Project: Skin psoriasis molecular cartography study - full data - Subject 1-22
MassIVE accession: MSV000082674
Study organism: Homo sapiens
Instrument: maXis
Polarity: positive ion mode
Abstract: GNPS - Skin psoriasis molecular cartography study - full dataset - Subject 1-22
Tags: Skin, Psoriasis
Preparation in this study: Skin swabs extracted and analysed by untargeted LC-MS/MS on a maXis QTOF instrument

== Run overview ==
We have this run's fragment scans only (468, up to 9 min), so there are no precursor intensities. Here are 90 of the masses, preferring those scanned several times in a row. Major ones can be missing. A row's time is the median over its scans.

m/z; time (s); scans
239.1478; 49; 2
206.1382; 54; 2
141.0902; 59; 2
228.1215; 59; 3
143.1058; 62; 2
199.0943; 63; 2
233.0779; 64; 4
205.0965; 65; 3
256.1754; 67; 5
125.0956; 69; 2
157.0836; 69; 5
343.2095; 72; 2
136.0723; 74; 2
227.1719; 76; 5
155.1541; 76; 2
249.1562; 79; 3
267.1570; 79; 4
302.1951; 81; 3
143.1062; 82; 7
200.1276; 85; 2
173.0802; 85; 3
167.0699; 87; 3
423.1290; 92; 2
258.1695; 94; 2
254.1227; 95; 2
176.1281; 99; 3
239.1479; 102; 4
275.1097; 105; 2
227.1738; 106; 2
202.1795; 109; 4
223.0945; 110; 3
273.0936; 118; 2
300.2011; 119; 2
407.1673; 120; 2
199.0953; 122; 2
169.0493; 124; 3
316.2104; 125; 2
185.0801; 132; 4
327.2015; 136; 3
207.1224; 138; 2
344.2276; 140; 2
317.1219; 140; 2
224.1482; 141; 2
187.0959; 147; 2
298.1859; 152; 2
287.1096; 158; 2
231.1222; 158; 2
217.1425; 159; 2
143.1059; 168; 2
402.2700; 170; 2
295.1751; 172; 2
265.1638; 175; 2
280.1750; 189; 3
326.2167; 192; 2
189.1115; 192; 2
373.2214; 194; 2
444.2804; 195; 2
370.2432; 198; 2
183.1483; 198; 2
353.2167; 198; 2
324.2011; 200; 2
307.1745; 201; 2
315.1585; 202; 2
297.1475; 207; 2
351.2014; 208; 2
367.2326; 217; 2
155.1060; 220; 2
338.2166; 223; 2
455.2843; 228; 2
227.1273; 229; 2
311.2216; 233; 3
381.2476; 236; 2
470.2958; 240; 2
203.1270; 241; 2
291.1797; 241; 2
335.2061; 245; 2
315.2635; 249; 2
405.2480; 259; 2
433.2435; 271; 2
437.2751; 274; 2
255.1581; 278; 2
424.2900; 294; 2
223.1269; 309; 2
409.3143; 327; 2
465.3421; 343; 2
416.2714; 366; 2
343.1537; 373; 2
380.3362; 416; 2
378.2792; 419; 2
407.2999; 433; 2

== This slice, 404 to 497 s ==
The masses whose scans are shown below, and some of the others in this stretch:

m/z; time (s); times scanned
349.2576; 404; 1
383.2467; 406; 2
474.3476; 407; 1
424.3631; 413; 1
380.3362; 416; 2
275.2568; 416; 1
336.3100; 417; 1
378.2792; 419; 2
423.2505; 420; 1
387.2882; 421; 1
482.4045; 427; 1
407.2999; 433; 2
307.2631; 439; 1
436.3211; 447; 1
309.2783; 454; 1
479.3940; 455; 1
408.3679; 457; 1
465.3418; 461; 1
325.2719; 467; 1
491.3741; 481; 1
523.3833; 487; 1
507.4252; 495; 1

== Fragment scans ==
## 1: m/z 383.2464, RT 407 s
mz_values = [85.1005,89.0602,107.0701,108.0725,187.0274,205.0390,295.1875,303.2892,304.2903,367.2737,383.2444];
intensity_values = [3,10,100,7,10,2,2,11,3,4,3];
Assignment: Mass differences fit SO3 to 303.2892. Likely 2-(2-tetradecoxyethoxy)ethyl hydrogen sulfate, CCCCCCCCCCCCCCOCCOCCOS(=O)(=O)O or a close isomer (C18H38O6S, [M+H]+). (p = 0.74) Class: Organic sulfuric acids and derivatives.

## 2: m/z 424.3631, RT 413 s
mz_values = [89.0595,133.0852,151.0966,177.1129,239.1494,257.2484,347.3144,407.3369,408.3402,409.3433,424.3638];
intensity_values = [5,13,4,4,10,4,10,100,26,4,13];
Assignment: Mass differences fit NH3 to 407.3369. Likely Laureth-5, CCCCCCCCCCCCOCCOCCOCCOCCOCCO or a close isomer (C22H46O6, [M+NH4]+). (p = 0.81) Class: Organooxygen compounds.

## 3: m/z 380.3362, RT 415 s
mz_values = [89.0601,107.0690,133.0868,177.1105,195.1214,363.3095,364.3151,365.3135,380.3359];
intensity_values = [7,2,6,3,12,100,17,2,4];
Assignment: Mass differences fit NH3 to 363.3095. Likely 3,6,9,12-Tetraoxatetracosan-1-ol, CCCCCCCCCCCCOCCOCCOCCOCCO or a close isomer (C20H42O5, [M+NH4]+). (p = 0.85) Class: Organooxygen compounds.

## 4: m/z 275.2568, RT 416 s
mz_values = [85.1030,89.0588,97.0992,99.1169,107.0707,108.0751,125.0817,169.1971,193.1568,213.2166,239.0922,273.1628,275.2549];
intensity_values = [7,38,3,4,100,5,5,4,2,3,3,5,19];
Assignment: Low-mass fragments fit 107.0707 C4H11O3+, 89.0588 C4H9O2+. Often a marker: 89.0588 (polyethylene glycol unit); isomers are possible. Candidate ion formulas, none certain: C16H35O3+, score 0.75. Top candidate: [M+H]+ of C16H34O3. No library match.

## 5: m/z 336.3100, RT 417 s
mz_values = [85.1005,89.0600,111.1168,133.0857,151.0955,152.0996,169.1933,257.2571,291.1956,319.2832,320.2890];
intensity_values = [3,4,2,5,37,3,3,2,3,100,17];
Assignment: Mass differences fit NH3 to 319.2832. Likely Triethylene Glycol Monododecyl Ether, CCCCCCCCCCCCOCCOCCOCCO or a close isomer (C18H38O4, [M+NH4]+). (p = 0.79) Class: Organooxygen compounds.

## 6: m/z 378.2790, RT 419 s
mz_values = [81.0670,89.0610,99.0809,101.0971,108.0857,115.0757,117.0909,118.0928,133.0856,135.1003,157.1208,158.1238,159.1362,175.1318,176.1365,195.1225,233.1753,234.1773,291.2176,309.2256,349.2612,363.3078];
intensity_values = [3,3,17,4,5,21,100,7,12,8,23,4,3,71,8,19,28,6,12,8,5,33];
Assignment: Low-mass fragments fit 135.1003 C6H15O3+, 115.0757 C6H11O2+, 99.0809 C6H11O+. No confident formula. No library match.

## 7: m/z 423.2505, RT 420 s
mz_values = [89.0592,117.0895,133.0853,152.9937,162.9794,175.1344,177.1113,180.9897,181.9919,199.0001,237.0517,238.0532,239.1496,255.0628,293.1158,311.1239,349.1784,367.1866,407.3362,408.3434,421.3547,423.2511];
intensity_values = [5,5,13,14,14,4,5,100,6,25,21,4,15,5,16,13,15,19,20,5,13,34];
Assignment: Mass differences fit C4H8 to 367.1866. Likely dibutyl 2-dibutoxyphosphorylbutanedioate, CCCCOC(=O)CC(C(=O)OCCCC)P(=O)(OCCCC)OCCCC (C20H39O7P, [M+H]+). (p = 0.74).
Candidates for C20H39O7P [M+H]+, with the chance of each: dibutyl 2-dibutoxyphosphorylbutanedioate, CCCCOC(=O)CC(C(=O)OCCCC)P(=O)(OCCCC)OCCCC: 74% | something else: 26%

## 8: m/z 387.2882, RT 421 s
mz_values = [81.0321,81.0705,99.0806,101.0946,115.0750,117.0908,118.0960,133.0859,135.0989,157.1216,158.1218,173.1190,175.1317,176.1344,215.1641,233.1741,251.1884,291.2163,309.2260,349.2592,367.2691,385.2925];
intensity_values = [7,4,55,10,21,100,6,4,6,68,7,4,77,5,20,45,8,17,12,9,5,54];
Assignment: Candidate ion formulas, none certain: C25H39O3+, score 0.71. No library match.

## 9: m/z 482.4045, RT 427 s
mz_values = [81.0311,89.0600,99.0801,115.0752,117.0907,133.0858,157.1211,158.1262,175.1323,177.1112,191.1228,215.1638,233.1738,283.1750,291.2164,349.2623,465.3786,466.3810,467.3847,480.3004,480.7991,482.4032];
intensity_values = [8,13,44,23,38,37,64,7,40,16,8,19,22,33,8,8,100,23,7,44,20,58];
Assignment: Mass differences fit NH3 to 465.3786. Low-mass fragments fit 89.0600 C4H9O2+. No confident formula. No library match.

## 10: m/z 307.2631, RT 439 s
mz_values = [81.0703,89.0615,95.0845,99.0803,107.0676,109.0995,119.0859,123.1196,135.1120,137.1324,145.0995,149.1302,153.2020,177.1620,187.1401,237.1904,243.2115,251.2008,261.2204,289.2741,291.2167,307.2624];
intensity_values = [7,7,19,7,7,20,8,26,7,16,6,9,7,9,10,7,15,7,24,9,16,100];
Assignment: Mass differences fit C2H6O to 261.2204, C4H8 to 251.2008. The ion is C20H35O2+.

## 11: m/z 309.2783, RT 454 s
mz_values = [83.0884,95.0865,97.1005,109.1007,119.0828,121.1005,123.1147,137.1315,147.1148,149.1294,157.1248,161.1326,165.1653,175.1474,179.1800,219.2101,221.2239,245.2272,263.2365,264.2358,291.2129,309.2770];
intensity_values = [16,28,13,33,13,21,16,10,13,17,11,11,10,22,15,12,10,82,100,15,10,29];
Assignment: C20H37O2+; most likely C20H36O2 as [M+H]+. No structure assigned. (p = 0.94) Class: Fatty Acyls.

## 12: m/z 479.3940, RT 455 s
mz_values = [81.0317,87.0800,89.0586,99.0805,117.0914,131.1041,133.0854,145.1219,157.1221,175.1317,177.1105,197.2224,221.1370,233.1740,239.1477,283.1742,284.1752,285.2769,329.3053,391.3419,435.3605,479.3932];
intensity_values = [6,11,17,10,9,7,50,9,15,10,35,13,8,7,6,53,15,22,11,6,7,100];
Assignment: C26H55O7+; most likely C26H54O7 as [M+H]+. No structure assigned. (p = 0.83).
Candidates for C26H54O7 [M+H]+, with the chance of each: 3,6,9,12,15,18-Hexaoxadotriacontan-1-ol, CCCCCCCCCCCCCCOCCOCCOCCOCCOCCOCCO: 33% | CCCCCCCCCCCCCCC(O)COCCOCCOCCOCCOCCO: 7% | CCCCCCCCCCOCCOCCOCCOCCOCCOCCCCCCO: 6% | CCCCCCCCOCCOCCOCCOCCOCCOCCOCCCCCC: 6% | CCCCCCCOCCOCCOCCOCCOCCOCCOCCCCCCC: 6% | something else: 42%

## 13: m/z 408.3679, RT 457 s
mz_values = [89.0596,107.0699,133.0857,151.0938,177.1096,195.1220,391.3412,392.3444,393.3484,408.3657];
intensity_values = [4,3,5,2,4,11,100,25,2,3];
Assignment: Mass differences fit NH3 to 391.3412. Tentatively 2-[2-[2-(2-tetradecoxyethoxy)ethoxy]ethoxy]ethanol, CCCCCCCCCCCCCCOCCOCCOCCOCCO or a related isomer (C22H46O5, [M+NH4]+). (p = 0.62) Class: Organooxygen compounds.

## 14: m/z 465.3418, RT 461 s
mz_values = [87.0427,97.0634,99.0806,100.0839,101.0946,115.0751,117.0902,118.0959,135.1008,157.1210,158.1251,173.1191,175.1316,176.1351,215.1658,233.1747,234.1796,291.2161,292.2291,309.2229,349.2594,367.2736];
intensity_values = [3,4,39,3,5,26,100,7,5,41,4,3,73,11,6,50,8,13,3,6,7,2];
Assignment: C24H49O8+; most likely C24H48O8 as [M+H]+. No structure assigned. (p = 0.75).
Candidates, with the chance of each: PPG (8), CC(O)COC(C)COC(C)COC(C)COC(C)COC(C)COC(C)COC(C)CO as [M+H-H2O]+: 16% | 1,5,9,13,17,21,25,29-octaoxacyclodotriacontane, C1COCCCOCCCOCCCOCCCOCCCOCCCOCCCOC1 as [M+H]+: 4% | something else: 80%

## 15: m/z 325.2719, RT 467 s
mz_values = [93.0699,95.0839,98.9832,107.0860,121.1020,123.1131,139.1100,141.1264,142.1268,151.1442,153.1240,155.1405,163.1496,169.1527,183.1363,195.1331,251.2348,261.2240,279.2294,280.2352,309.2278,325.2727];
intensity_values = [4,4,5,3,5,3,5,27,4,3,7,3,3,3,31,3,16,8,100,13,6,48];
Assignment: Mass differences fit C2H6O to 279.2294. C20H37O3+; most likely C20H36O3 as [M+H]+. No structure assigned. (p = 0.87)

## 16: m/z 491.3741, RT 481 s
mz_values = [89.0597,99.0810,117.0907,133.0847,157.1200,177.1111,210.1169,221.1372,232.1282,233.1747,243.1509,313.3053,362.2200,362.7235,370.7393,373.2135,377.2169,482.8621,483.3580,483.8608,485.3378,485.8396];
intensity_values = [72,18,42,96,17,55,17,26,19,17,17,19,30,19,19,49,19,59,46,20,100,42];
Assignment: Tentative composition C30H51O5+. Some main peaks are unassigned, so the spectrum may be mixed.

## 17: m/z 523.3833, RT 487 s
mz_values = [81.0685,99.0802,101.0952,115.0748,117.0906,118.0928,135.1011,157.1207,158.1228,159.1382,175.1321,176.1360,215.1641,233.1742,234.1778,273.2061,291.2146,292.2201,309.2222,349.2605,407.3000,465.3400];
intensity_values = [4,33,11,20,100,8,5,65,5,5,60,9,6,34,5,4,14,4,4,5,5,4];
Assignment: C27H55O9+; most likely C27H54O9 as [M+H]+. No structure assigned. (p = 0.87) Class: Organooxygen compounds.

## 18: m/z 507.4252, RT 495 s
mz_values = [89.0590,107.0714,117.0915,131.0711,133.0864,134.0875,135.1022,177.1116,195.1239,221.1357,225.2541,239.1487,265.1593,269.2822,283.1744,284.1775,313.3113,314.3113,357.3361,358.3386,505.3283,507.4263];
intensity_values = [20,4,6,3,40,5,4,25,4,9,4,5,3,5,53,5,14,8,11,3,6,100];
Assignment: C28H59O7+; most likely C28H58O7 as [M+H]+. No structure assigned. (p = 0.93). Class: Organooxygen compounds.
Candidates for C28H58O7 [M+H]+, with the chance of each: CCCCCCCCCCCCCCCCOCCOCCOCCOCCOCCOCCO: 38% | something else: 62%

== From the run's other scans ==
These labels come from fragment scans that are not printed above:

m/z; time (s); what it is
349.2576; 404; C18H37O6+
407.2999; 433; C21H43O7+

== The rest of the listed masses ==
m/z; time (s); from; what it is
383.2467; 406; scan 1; likely 2-(2-tetradecoxyethoxy)ethyl hydrogen sulfate or an isomer, C18H38O6S [M+H]+, usually a lab contaminant
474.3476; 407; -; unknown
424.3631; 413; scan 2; likely Laureth-5 or an isomer, C22H46O6 [M+NH4]+, usually a lab contaminant
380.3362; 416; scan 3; likely 3,6,9,12-Tetraoxatetracosan-1-ol or an isomer, C20H42O5 [M+NH4]+, usually a lab contaminant
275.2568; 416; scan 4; unknown
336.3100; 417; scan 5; likely Triethylene Glycol Monododecyl Ether or an isomer, C18H38O4 [M+NH4]+, usually a lab contaminant
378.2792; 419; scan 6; unknown
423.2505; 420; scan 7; likely dibutyl 2-dibutoxyphosphorylbutanedioate, C20H39O7P [M+H]+, usually a lab contaminant
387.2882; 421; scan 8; unknown
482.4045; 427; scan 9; unknown
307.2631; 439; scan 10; probably C20H35O2+
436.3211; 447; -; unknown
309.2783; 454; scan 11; probably C20H36O2 [M+H]+
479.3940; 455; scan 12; probably C26H54O7 [M+H]+
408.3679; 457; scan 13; tentatively 2-[2-[2-(2-tetradecoxyethoxy)ethoxy]ethoxy]ethanol or an isomer, C22H46O5 [M+NH4]+, usually a lab contaminant
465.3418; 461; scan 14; probably C24H48O8 [M+H]+
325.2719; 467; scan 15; probably C20H36O3 [M+H]+
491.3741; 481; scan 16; tentatively C30H51O5+ (the spectrum may be mixed)
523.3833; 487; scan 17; probably C27H54O9 [M+H]+
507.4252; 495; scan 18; probably C28H58O7 [M+H]+